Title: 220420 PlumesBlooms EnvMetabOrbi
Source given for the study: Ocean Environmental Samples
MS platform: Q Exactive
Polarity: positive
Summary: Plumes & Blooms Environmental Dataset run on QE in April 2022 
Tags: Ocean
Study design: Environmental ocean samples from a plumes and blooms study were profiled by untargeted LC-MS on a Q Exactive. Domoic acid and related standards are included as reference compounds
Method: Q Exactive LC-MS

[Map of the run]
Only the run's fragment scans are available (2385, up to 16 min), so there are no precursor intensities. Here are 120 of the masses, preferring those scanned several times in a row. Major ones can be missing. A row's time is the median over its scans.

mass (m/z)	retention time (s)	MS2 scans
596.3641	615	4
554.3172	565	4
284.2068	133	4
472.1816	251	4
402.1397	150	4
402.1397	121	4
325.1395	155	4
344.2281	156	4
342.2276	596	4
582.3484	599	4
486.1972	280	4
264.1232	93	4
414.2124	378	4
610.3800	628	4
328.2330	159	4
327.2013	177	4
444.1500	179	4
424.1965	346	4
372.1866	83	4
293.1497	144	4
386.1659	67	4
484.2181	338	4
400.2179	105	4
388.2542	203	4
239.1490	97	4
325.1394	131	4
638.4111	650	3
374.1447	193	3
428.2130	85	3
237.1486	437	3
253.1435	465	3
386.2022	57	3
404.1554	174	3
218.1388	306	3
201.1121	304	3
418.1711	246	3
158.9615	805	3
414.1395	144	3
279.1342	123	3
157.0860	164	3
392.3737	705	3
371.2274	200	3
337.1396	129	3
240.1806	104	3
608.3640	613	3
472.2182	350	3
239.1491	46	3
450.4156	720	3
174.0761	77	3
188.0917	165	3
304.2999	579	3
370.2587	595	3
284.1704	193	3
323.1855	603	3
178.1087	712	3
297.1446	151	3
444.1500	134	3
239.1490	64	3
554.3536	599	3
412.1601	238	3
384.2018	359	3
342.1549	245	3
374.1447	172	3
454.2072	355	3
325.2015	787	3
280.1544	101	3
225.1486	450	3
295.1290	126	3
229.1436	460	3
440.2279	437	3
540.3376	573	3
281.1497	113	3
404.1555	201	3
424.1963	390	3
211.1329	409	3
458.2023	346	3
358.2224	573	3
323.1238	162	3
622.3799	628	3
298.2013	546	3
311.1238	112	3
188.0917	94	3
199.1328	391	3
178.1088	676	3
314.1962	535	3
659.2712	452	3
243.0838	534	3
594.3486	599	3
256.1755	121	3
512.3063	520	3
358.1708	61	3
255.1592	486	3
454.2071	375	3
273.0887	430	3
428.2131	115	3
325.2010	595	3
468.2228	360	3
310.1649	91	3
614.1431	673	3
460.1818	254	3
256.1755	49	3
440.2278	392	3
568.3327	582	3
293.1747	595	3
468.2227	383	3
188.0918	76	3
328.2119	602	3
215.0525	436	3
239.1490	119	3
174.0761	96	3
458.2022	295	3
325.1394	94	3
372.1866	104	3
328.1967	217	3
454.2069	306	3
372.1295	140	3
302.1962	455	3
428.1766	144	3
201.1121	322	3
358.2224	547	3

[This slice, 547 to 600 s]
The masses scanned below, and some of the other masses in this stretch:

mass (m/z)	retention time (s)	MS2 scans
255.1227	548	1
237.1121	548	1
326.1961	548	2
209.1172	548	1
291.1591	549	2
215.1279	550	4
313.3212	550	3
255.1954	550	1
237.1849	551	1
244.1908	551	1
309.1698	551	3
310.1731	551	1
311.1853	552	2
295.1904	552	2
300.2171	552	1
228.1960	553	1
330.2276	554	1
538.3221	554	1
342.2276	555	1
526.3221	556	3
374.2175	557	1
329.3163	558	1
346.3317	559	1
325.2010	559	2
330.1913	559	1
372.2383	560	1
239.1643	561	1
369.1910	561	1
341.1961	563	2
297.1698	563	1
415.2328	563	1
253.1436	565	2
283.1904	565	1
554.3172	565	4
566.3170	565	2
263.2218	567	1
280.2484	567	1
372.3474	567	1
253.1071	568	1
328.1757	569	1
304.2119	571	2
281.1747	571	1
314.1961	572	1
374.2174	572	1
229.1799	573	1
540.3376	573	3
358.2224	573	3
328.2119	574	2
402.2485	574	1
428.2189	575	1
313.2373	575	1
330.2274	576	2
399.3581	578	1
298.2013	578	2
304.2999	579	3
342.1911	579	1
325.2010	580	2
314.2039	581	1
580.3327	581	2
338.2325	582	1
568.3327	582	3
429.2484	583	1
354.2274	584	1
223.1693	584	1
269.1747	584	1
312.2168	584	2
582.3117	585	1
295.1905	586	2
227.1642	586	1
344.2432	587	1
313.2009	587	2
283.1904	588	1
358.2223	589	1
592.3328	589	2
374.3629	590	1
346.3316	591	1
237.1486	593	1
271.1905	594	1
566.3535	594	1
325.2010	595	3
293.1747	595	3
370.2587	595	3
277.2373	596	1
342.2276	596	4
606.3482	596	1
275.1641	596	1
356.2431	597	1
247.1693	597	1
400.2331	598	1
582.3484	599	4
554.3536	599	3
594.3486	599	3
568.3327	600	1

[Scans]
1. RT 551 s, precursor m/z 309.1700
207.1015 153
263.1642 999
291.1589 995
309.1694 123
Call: Ion C17H25O5+, likely [M+H]+ of C17H24O5; structure open. Confidence 0.93.
Fragment ions:
  m/z 207.1015 C12H15O3+
  m/z 263.1642 C16H23O3+ (CH2O2 lost)
  m/z 291.1589 C17H23O4+ (H2O lost)
  m/z 309.1694 C17H25O5+ (precursor)

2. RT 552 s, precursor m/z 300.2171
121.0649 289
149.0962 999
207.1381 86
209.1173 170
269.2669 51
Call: Ion C16H30NO4+, likely [M+NH4]+ of C16H26O4; structure open. Confidence 0.96.
Fragment ions:
  m/z 121.0649 C8H9O+
  m/z 149.0962 C10H13O+
  m/z 207.1381 C13H19O2+

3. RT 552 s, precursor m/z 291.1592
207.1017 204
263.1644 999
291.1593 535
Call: Composition C17H23O4+; not identified further. Confidence 0.99.
Fragment ions:
  m/z 207.1017 C12H15O3+ (C5H8O lost)
  m/z 263.1644 C16H23O3+ (CO lost)
  m/z 291.1593 C17H23O4+ (precursor)

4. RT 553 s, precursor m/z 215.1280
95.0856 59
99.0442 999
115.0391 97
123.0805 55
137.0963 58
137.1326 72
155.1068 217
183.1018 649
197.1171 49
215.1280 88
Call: Composition C11H19O4+; not identified further. Confidence 1.00. Class: Keto acids and derivatives.
Fragment ions:
  m/z 95.0856 C7H11+
  m/z 99.0442 C5H7O2+
  m/z 115.0391 C5H7O3+
  m/z 123.0805 C8H11O+ (C3H8O3 lost)
  m/z 137.0963 C9H13O+ (C2H6O3 lost)
  m/z 137.1326 C10H17+ (CH2O4 lost)
  m/z 155.1068 C9H15O2+ (C2H4O2 lost)
  m/z 183.1018 C10H15O3+ (CH4O lost)
  m/z 197.1171 C11H17O3+ (H2O lost)
  m/z 215.1280 C11H19O4+ (precursor)

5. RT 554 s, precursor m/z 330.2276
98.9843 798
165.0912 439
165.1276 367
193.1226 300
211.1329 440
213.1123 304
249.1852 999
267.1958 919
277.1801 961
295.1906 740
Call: Composition C17H32NO5+; not identified further. Confidence 1.00.
Fragment ions:
  m/z 165.0912 C10H13O2+
  m/z 165.1276 C11H17O+
  m/z 211.1329 C12H19O3+
  m/z 213.1123 C11H17O4+
  m/z 249.1852 C16H25O2+
  m/z 267.1958 C16H27O3+ (CH5NO2 lost)
  m/z 277.1801 C17H25O3+ (2 H2O + NH3 lost)
  m/z 295.1906 C17H27O4+ (H2O + NH3 lost)

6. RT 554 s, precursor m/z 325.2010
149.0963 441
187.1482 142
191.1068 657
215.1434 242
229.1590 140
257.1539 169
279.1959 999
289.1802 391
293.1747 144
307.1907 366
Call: Composition C18H29O5+; not identified further. Confidence 1.00.
Fragment ions:
  m/z 149.0963 C10H13O+
  m/z 187.1482 C14H19+
  m/z 191.1068 C12H15O2+
  m/z 215.1434 C15H19O+
  m/z 229.1590 C16H21O+
  m/z 257.1539 C17H21O2+
  m/z 279.1959 C17H27O3+ (CH2O2 lost)
  m/z 289.1802 C18H25O3+ (2 H2O lost)
  m/z 293.1747 C17H25O4+ (CH4O lost)
  m/z 307.1907 C18H27O4+ (H2O lost)

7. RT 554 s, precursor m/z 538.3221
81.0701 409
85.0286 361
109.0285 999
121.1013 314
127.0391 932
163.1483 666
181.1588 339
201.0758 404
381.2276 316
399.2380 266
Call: Ion formula probably C25H48NO11+. Confidence 0.54.
Fragment ions:
  m/z 81.0701 C6H9+
  m/z 85.0286 C4H5O2+
  m/z 109.0285 C6H5O2+
  m/z 121.1013 C9H13+
  m/z 127.0391 C6H7O3+
  m/z 163.1483 C12H19+
  m/z 181.1588 C12H21O+
  m/z 201.0758 C9H13O5+

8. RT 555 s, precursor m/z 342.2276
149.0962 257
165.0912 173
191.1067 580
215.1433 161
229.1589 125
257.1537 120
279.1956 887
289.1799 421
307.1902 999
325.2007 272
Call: Ion C18H32NO5+, likely [M+NH4]+ of C18H28O5; structure open. Confidence 0.99.
Fragment ions:
  m/z 149.0962 C10H13O+
  m/z 165.0912 C10H13O2+
  m/z 215.1433 C15H19O+
  m/z 229.1589 C16H21O+
  m/z 257.1537 C17H21O2+
  m/z 279.1956 C17H27O3+ (CH5NO2 lost)
  m/z 289.1799 C18H25O3+ (2 H2O + NH3 lost)
  m/z 307.1902 C18H27O4+ (H2O + NH3 lost)
  m/z 325.2007 C18H29O5+ (NH3 lost)

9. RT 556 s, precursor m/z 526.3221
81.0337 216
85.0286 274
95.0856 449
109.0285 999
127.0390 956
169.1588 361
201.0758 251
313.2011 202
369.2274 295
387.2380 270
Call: Ion C24H48NO11+, likely [M+NH4]+ of C24H44O11; structure open. Confidence 0.97. Class: Saccharolipids.
Fragment ions:
  m/z 81.0337 C5H5O+
  m/z 85.0286 C4H5O2+
  m/z 95.0856 C7H11+
  m/z 109.0285 C6H5O2+
  m/z 127.0390 C6H7O3+
  m/z 169.1588 C11H21O+
  m/z 201.0758 C9H13O5+

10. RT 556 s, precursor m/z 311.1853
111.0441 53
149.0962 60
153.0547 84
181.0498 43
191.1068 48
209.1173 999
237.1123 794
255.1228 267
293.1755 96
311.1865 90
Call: Ion formula probably C17H27O5+. Confidence 0.83.
Fragment ions:
  m/z 111.0441 C6H7O2+
  m/z 149.0962 C10H13O+
  m/z 153.0547 C8H9O3+
  m/z 181.0498 C9H9O4+
  m/z 191.1068 C12H15O2+
  m/z 209.1173 C12H17O3+
  m/z 237.1123 C13H17O4+ (C4H10O lost)
  m/z 255.1228 C13H19O5+ (C4H8 lost)
  m/z 293.1755 C17H25O4+ (H2O lost)
  m/z 311.1865 C17H27O5+ (precursor)

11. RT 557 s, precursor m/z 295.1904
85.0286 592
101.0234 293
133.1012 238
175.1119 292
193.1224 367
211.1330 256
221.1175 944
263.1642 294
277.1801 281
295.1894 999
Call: Composition C17H27O4+; not identified further. Confidence 1.00.
Fragment ions:
  m/z 85.0286 C4H5O2+
  m/z 101.0234 C4H5O3+
  m/z 133.1012 C10H13+
  m/z 175.1119 C12H15O+
  m/z 193.1224 C12H17O2+
  m/z 211.1330 C12H19O3+ (C5H8O lost)
  m/z 221.1175 C13H17O3+ (C4H10O lost)
  m/z 263.1642 C16H23O3+ (CH4O lost)
  m/z 277.1801 C17H25O3+ (H2O lost)
  m/z 295.1894 C17H27O4+ (precursor)

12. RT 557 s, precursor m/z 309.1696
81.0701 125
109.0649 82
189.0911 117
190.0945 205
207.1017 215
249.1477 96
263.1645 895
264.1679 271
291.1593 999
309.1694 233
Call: Composition C17H25O5+; not identified further. Confidence 1.00.
Fragment ions:
  m/z 81.0701 C6H9+
  m/z 109.0649 C7H9O+
  m/z 189.0911 C12H13O2+
  m/z 207.1017 C12H15O3+
  m/z 263.1645 C16H23O3+ (CH2O2 lost)
  m/z 291.1593 C17H23O4+ (H2O lost)
  m/z 309.1694 C17H25O5+ (precursor)

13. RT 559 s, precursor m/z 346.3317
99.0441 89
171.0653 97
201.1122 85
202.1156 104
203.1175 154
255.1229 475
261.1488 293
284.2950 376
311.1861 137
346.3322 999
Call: Ion formula probably C20H44NO3+.

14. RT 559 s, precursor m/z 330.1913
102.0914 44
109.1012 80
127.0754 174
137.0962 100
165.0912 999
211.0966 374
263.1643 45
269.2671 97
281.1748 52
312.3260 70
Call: Ion C16H28NO6+, likely [M+NH4]+ of C16H24O6; structure open. Confidence 0.92.
Structure candidates for C16H24O6 [M+NH4]+, most likely first:
  Aspergispone H, CCC1=C(OC)C(C)(O)C(=O)C(C)(OC(=O)C(C)CC)C1=O, p=5%
  Aspergispone G, CCC(C)C(=O)OC1(C)C(=O)C(C)=C(OC)C(O)(CC)C1=O, p=5%
  not listed, p=90%
Fragment ions:
  m/z 109.1012 C8H13+
  m/z 127.0754 C7H11O2+
  m/z 137.0962 C9H13O+
  m/z 165.0912 C10H13O2+
  m/z 211.0966 C11H15O4+

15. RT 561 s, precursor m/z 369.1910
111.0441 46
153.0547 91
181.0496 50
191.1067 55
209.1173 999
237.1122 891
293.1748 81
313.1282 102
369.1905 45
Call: Ion formula probably C19H29O7+. Confidence 0.63.
Fragment ions:
  m/z 111.0441 C6H7O2+
  m/z 153.0547 C8H9O3+
  m/z 181.0496 C9H9O4+
  m/z 191.1067 C12H15O2+
  m/z 209.1173 C12H17O3+
  m/z 237.1122 C13H17O4+
  m/z 293.1748 C17H25O4+ (C2H4O3 lost)
  m/z 313.1282 C15H21O7+ (C4H8 lost)
  m/z 369.1905 C19H29O7+ (precursor)

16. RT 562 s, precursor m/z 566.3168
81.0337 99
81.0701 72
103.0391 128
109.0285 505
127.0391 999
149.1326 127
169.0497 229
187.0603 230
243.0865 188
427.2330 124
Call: Ion C26H48NO12+, likely [M+NH4]+ of C26H44O12; structure open. Confidence 0.99. Class: Saccharolipids.
Fragment ions:
  m/z 81.0337 C5H5O+
  m/z 81.0701 C6H9+
  m/z 103.0391 C4H7O3+
  m/z 109.0285 C6H5O2+
  m/z 127.0391 C6H7O3+
  m/z 149.1326 C11H17+
  m/z 169.0497 C8H9O4+
  m/z 187.0603 C8H11O5+
  m/z 243.0865 C11H15O6+

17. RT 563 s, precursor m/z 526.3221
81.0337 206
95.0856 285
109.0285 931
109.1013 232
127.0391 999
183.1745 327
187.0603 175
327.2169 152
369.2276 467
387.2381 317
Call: Ion C24H48NO11+, likely [M+NH4]+ of C24H44O11; structure open. Confidence 1.00. Class: Saccharolipids.
Fragment ions:
  m/z 81.0337 C5H5O+
  m/z 95.0856 C7H11+
  m/z 109.0285 C6H5O2+
  m/z 109.1013 C8H13+
  m/z 127.0391 C6H7O3+
  m/z 183.1745 C12H23O+
  m/z 187.0603 C8H11O5+

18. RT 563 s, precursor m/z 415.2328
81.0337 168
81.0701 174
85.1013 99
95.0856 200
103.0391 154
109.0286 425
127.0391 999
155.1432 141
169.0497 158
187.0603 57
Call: Ion formula probably C21H35O8+. Confidence 0.81.
Fragment ions:
  m/z 81.0337 C5H5O+
  m/z 81.0701 C6H9+
  m/z 85.1013 C6H13+
  m/z 95.0856 C7H11+
  m/z 103.0391 C4H7O3+
  m/z 109.0286 C6H5O2+
  m/z 127.0391 C6H7O3+
  m/z 155.1432 C10H19O+
  m/z 169.0497 C8H9O4+
  m/z 187.0603 C8H11O5+

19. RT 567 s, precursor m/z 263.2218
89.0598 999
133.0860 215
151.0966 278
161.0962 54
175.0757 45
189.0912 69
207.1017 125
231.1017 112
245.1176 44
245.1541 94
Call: Tentatively 2-[2-(2-octoxyethoxy)ethoxy]ethanol, CCCCCCCCOCCOCCOCCO or a related isomer (C14H30O4, [M+H]+). Confidence 0.50. Class: Organooxygen compounds.
Structure candidates for C14H30O4 [M+H]+, most likely first:
  2-[2-(2-octoxyethoxy)ethoxy]ethanol, CCCCCCCCOCCOCCOCCO, p=20%
  not listed, p=80%
Fragment ions:
  m/z 151.0966 C6H15O4+

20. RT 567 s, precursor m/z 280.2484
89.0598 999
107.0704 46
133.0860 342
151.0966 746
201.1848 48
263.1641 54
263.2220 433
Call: Appears at about the same time as scan 19, and the two masses fit one molecule, C14H30O4, as [M+H]+ there and [M+NH4]+ here. That would make the ion C14H34NO4+.
Structure candidates for C14H30O4 [M+NH4]+, most likely first:
  2-[2-(2-octoxyethoxy)ethoxy]ethanol, CCCCCCCCOCCOCCOCCO, p=43%
  not listed, p=57%
Fragment ions:
  m/z 107.0704 C4H11O3+
  m/z 151.0966 C6H15O4+
  m/z 201.1848 C12H25O2+
  m/z 263.2220 C14H31O4+ (NH3 lost)

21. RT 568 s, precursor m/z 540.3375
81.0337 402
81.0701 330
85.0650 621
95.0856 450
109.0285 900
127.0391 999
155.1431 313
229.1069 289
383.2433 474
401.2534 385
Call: Ion C25H50NO11+, likely [M+NH4]+ of C25H46O11; structure open. Confidence 0.93.
Fragment ions:
  m/z 81.0337 C5H5O+
  m/z 81.0701 C6H9+
  m/z 85.0650 C5H9O+
  m/z 95.0856 C7H11+
  m/z 109.0285 C6H5O2+
  m/z 127.0391 C6H7O3+
  m/z 155.1431 C10H19O+
  m/z 229.1069 C11H17O5+

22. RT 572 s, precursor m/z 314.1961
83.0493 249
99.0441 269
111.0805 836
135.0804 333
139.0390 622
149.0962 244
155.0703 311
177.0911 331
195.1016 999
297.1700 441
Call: Ion formula probably C16H28NO5+. Confidence 0.88.
Fragment ions:
  m/z 83.0493 C5H7O+
  m/z 99.0441 C5H7O2+
  m/z 111.0805 C7H11O+
  m/z 135.0804 C9H11O+
  m/z 139.0390 C7H7O3+
  m/z 149.0962 C10H13O+
  m/z 155.0703 C8H11O3+
  m/z 195.1016 C11H15O3+
  m/z 297.1700 C16H25O5+ (NH3 lost)

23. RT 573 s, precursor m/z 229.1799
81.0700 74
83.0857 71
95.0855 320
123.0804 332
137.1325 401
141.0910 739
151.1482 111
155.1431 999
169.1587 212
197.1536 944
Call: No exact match. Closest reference: Methyl jasmonate, CCC=CCC1C(=O)CCC1CC(=O)OC ([M+H]+ 225.1485), shifted by +4.0313 (+H4). (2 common, 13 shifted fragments) Ion C13H25O3+, neutral C13H24O3. The link is tentative.
Fragment ions:
  m/z 81.0700 C6H9+
  m/z 83.0857 C6H11+
  m/z 95.0855 C7H11+
  m/z 123.0804 C8H11O+
  m/z 137.1325 C10H17+ (C3H8O3 lost)
  m/z 141.0910 C8H13O2+ (C5H12O lost)
  m/z 151.1482 C11H19+ (C2H6O3 lost)
  m/z 155.1431 C10H19O+ (C3H6O2 lost)
  m/z 169.1587 C11H21O+ (C2H4O2 lost)
  m/z 197.1536 C12H21O2+ (CH4O lost)

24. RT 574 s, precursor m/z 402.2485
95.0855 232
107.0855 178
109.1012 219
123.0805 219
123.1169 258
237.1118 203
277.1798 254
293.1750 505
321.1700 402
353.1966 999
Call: Ion C20H36NO7+, likely [M+NH4]+ of C20H32O7; structure open. Confidence 0.96.
Fragment ions:
  m/z 95.0855 C7H11+
  m/z 107.0855 C8H11+
  m/z 109.1012 C8H13+
  m/z 123.0805 C8H11O+
  m/z 123.1169 C9H15+
  m/z 277.1798 C17H25O3+
  m/z 293.1750 C17H25O4+
  m/z 321.1700 C18H25O5+
  m/z 353.1966 C19H29O6+

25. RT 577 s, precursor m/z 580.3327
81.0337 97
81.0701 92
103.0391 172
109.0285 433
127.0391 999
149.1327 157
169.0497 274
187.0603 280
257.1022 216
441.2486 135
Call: Ion C27H50NO12+, likely [M+NH4]+ of C27H46O12; structure open. Confidence 0.97. Class: Saccharolipids.
Fragment ions:
  m/z 81.0337 C5H5O+
  m/z 81.0701 C6H9+
  m/z 103.0391 C4H7O3+
  m/z 109.0285 C6H5O2+
  m/z 127.0391 C6H7O3+
  m/z 149.1327 C11H17+
  m/z 169.0497 C8H9O4+
  m/z 187.0603 C8H11O5+
  m/z 257.1022 C12H17O6+

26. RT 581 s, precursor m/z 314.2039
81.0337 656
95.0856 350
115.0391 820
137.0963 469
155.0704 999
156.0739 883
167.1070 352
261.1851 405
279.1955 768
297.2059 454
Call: Small ions: 95.0856 C7H11+, 81.0337 C5H5O+. No confident formula. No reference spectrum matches.

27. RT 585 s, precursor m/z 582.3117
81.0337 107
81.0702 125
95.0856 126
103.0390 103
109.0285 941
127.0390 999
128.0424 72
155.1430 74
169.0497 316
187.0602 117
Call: Ion C26H48NO13+, likely [M+NH4]+ of C26H44O13; structure open. Confidence 0.96.
Fragment ions:
  m/z 81.0337 C5H5O+
  m/z 81.0702 C6H9+
  m/z 95.0856 C7H11+
  m/z 103.0390 C4H7O3+
  m/z 109.0285 C6H5O2+
  m/z 127.0390 C6H7O3+
  m/z 155.1430 C10H19O+
  m/z 169.0497 C8H9O4+
  m/z 187.0602 C8H11O5+

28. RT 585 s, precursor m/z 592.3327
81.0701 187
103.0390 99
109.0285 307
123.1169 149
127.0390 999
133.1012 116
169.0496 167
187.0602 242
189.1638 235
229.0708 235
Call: Ion C28H50NO12+, likely [M+NH4]+ of C28H46O12; structure open. Confidence 0.99.
Fragment ions:
  m/z 81.0701 C6H9+
  m/z 103.0390 C4H7O3+
  m/z 109.0285 C6H5O2+
  m/z 123.1169 C9H15+
  m/z 127.0390 C6H7O3+
  m/z 133.1012 C10H13+
  m/z 169.0496 C8H9O4+
  m/z 187.0602 C8H11O5+
  m/z 189.1638 C14H21+
  m/z 229.0708 C10H13O6+

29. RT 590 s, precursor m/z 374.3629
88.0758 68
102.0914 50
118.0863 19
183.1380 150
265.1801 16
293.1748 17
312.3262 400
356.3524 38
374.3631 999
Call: Ion formula probably C22H48NO3+. Confidence 0.81.
Fragment ions:
  m/z 88.0758 C4H10NO+
  m/z 102.0914 C5H12NO+
  m/z 118.0863 C5H12NO2+
  m/z 183.1380 C11H19O2+
  m/z 312.3262 C20H42NO+ (C2H6O2 lost)
  m/z 356.3524 C22H46NO2+ (H2O lost)
  m/z 374.3631 C22H48NO3+ (precursor)

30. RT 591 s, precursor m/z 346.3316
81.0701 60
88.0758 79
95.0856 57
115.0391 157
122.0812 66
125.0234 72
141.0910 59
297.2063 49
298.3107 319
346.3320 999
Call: Ion formula probably C20H44NO3+. Confidence 0.58.
Fragment ions:
  m/z 81.0701 C6H9+
  m/z 88.0758 C4H10NO+
  m/z 95.0856 C7H11+
  m/z 122.0812 C4H12NO3+
  m/z 141.0910 C8H13O2+
  m/z 298.3107 C19H40NO+ (CH4O2 lost)
  m/z 346.3320 C20H44NO3+ (precursor)

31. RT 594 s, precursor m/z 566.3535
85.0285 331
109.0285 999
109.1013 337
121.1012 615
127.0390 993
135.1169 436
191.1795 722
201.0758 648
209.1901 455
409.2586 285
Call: Ion C27H52NO11+, likely [M+NH4]+ of C27H48O11; structure open. Confidence 0.97.
Fragment ions:
  m/z 85.0285 C4H5O2+
  m/z 109.0285 C6H5O2+
  m/z 109.1013 C8H13+
  m/z 121.1012 C9H13+
  m/z 127.0390 C6H7O3+
  m/z 135.1169 C10H15+
  m/z 191.1795 C14H23+
  m/z 201.0758 C9H13O5+
  m/z 209.1901 C14H25O+

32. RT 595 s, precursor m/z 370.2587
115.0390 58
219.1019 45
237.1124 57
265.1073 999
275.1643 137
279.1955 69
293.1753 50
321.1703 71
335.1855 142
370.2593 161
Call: Ion formula probably C20H36NO5+. A better scan would help confirm this. Much of the strong signal is not assigned to this ion.

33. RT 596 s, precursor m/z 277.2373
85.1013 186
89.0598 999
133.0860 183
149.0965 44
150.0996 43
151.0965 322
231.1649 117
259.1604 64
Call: Likely 2-[2-(2-nonoxyethoxy)ethoxy]ethanol, CCCCCCCCCOCCOCCOCCO (C15H32O4, [M+H]+). Confidence 0.71. Class: Organooxygen compounds.
Structure candidates for C15H32O4 [M+H]+, most likely first:
  2-[2-(2-nonoxyethoxy)ethoxy]ethanol, CCCCCCCCCOCCOCCOCCO, p=71%
  2-[2-[2-(2-methyloctoxy)ethoxy]ethoxy]ethanol, CCCCCCC(C)COCCOCCOCCO, p=3%
  not listed, p=26%
Fragment ions:
  m/z 85.1013 C6H13+ from *CCCCCC
  m/z 151.0965 C6H15O4+ from *OCCOCCOCCO

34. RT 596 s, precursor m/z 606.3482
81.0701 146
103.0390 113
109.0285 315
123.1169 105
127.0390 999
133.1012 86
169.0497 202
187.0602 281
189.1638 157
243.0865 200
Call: Ion C29H52NO12+, likely [M+NH4]+ of C29H48O12; structure open. Confidence 0.92.
Fragment ions:
  m/z 81.0701 C6H9+
  m/z 103.0390 C4H7O3+
  m/z 109.0285 C6H5O2+
  m/z 123.1169 C9H15+
  m/z 127.0390 C6H7O3+
  m/z 133.1012 C10H13+
  m/z 169.0497 C8H9O4+
  m/z 187.0602 C8H11O5+
  m/z 189.1638 C14H21+
  m/z 243.0865 C11H15O6+

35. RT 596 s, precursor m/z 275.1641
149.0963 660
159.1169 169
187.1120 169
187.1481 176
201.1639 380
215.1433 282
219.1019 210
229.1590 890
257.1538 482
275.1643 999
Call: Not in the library, but it fragments like Terrecyclic Acid (C=C1C(=O)CC2C3CCC(C(=O)O)C12CC3(C)C) offset by +26.0157 = +C2H2. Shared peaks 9, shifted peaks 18. Likely C17H22O3, observed as [M+H]+. The link is tentative.
Fragment ions:
  m/z 149.0963 C10H13O+
  m/z 159.1169 C12H15+
  m/z 187.1120 C13H15O+ (C4H8O2 lost)
  m/z 187.1481 C14H19+ (C3H4O3 lost)
  m/z 201.1639 C15H21+ (C2H2O3 lost)
  m/z 215.1433 C15H19O+ (C2H4O2 lost)
  m/z 219.1019 C13H15O3+ (C4H8 lost)
  m/z 229.1590 C16H21O+ (CH2O2 lost)
  m/z 257.1538 C17H21O2+ (H2O lost)
  m/z 275.1643 C17H23O3+ (precursor)

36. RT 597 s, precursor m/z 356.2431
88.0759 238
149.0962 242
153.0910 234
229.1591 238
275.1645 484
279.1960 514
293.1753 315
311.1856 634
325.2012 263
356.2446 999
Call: Composition C19H34NO5+; not identified further. Confidence 0.99.
Fragment ions:
  m/z 149.0962 C10H13O+
  m/z 153.0910 C9H13O2+
  m/z 229.1591 C16H21O+
  m/z 275.1645 C17H23O3+
  m/z 279.1960 C17H27O3+ (C2H7NO2 lost)
  m/z 293.1753 C17H25O4+
  m/z 311.1856 C17H27O5+ (C2H7N lost)
  m/z 325.2012 C18H29O5+ (CH5N lost)
  m/z 356.2446 C19H34NO5+ (precursor)

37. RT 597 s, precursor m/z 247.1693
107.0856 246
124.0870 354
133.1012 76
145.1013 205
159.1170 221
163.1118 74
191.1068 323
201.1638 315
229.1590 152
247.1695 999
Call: Composition C16H23O2+; not identified further. Confidence 1.00.
Fragment ions:
  m/z 107.0856 C8H11+
  m/z 133.1012 C10H13+
  m/z 145.1013 C11H13+
  m/z 159.1170 C12H15+ (C4H8O2 lost)
  m/z 163.1118 C11H15O+ (C5H8O lost)
  m/z 191.1068 C12H15O2+ (C4H8 lost)
  m/z 201.1638 C15H21+ (CH2O2 lost)
  m/z 229.1590 C16H21O+ (H2O lost)
  m/z 247.1695 C16H23O2+ (precursor)

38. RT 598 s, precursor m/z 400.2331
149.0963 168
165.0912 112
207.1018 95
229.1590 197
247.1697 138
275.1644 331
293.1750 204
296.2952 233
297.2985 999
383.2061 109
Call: Ion formula probably C20H34NO7+. Much of the strong signal is not assigned to this ion.

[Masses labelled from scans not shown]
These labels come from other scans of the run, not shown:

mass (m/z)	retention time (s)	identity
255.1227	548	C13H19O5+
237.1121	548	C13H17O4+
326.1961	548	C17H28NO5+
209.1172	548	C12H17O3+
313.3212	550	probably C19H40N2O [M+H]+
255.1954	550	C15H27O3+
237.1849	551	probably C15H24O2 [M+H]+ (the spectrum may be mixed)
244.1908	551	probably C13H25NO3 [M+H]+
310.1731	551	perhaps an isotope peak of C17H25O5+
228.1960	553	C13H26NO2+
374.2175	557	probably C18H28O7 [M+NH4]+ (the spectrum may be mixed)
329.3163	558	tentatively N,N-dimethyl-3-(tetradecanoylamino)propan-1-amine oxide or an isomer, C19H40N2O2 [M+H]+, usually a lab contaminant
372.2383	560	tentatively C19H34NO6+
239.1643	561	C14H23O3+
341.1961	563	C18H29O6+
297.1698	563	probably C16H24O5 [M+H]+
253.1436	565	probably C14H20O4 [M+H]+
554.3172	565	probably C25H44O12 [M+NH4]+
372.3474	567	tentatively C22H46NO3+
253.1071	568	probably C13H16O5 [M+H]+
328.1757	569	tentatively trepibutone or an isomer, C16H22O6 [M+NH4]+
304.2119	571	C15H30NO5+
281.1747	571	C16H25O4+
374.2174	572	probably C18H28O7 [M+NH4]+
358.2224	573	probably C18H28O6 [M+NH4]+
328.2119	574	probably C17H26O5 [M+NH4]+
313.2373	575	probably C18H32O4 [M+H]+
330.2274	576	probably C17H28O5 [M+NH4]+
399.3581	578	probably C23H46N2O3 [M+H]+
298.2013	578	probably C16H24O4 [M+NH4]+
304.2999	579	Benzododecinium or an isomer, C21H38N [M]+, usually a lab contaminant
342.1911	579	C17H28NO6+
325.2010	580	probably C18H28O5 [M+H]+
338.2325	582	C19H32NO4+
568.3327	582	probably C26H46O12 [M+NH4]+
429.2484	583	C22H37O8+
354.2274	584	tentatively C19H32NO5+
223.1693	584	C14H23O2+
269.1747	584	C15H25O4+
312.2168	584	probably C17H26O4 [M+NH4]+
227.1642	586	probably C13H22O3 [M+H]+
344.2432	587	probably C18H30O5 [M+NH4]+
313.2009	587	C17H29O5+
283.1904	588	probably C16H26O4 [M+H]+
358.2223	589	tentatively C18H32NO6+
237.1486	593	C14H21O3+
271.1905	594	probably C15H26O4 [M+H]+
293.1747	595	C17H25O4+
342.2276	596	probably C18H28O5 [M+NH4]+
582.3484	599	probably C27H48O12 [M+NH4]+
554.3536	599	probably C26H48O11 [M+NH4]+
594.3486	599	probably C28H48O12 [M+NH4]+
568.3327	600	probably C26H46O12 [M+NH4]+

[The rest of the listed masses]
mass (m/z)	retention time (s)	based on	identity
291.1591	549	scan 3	C17H23O4+
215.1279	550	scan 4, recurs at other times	C11H19O4+ (perhaps background, or a peak's tail)
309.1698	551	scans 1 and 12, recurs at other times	probably C17H24O5 [M+H]+ (perhaps background, or a peak's tail)
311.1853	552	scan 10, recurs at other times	tentatively C17H27O5+ (perhaps background, or a peak's tail)
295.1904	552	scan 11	C17H27O4+
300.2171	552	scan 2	probably C16H26O4 [M+NH4]+
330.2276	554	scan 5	C17H32NO5+
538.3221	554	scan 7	tentatively C25H48NO11+
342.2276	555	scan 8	probably C18H28O5 [M+NH4]+
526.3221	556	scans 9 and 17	probably C24H44O11 [M+NH4]+
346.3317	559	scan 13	tentatively C20H44NO3+
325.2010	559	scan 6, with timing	probably [M+H]+ of the molecule that gives 342.2276 (C18H28O5)
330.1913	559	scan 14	probably C16H24O6 [M+NH4]+
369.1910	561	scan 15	tentatively C19H29O7+
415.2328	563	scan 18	tentatively C21H35O8+
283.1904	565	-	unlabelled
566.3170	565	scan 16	probably C26H44O12 [M+NH4]+
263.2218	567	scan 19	tentatively 2-[2-(2-octoxyethoxy)ethoxy]ethanol or an isomer, C14H30O4 [M+H]+, usually a lab contaminant
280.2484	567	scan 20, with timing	probably [M+NH4]+ of the molecule that gives 263.2218 (tentatively 2-[2-(2-octoxyethoxy)ethoxy]ethanol or an isomer), usually a lab contaminant
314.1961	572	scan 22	tentatively C16H28NO5+
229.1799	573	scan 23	probably C13H24O3 [M+H]+
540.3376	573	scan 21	probably C25H46O11 [M+NH4]+
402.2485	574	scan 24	probably C20H32O7 [M+NH4]+
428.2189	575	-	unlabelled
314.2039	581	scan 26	unlabelled
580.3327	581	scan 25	probably C27H46O12 [M+NH4]+
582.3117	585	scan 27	probably C26H44O13 [M+NH4]+
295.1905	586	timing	probably [M+H]+ of the molecule that gives 312.2168 (C17H26O4)
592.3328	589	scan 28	probably C28H46O12 [M+NH4]+
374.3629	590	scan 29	tentatively C22H48NO3+
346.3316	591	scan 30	tentatively C20H44NO3+
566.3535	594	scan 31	probably C27H48O11 [M+NH4]+
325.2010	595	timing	probably [M+H]+ of the molecule that gives 342.2276 (C18H28O5)
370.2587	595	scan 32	tentatively C20H36NO5+ (the spectrum may be mixed)
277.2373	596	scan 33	likely 2-[2-(2-nonoxyethoxy)ethoxy]ethanol, C15H32O4 [M+H]+, usually a lab contaminant
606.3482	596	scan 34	probably C29H48O12 [M+NH4]+
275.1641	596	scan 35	probably C17H22O3 [M+H]+
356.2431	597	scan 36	C19H34NO5+
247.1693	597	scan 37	C16H23O2+
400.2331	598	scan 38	tentatively C20H34NO7+ (the spectrum may be mixed)

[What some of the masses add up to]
- At 555 s, 2 masses probably come from one molecule, C18H28O5: 342.2276 [M+NH4]+ and 325.2010 [M+H]+.
- At 567 s, 2 masses probably come from one molecule, tentatively 2-[2-(2-octoxyethoxy)ethoxy]ethanol or an isomer (C14H30O4), usually a lab contaminant: 263.2218 [M+H]+ and 280.2484 [M+NH4]+.
- At 584 s, 2 masses probably come from one molecule, C17H26O4: 312.2168 [M+NH4]+ and 295.1905 [M+H]+.
- At 596 s, 2 masses probably come from one molecule, C18H28O5: 342.2276 [M+NH4]+ and 325.2010 [M+H]+.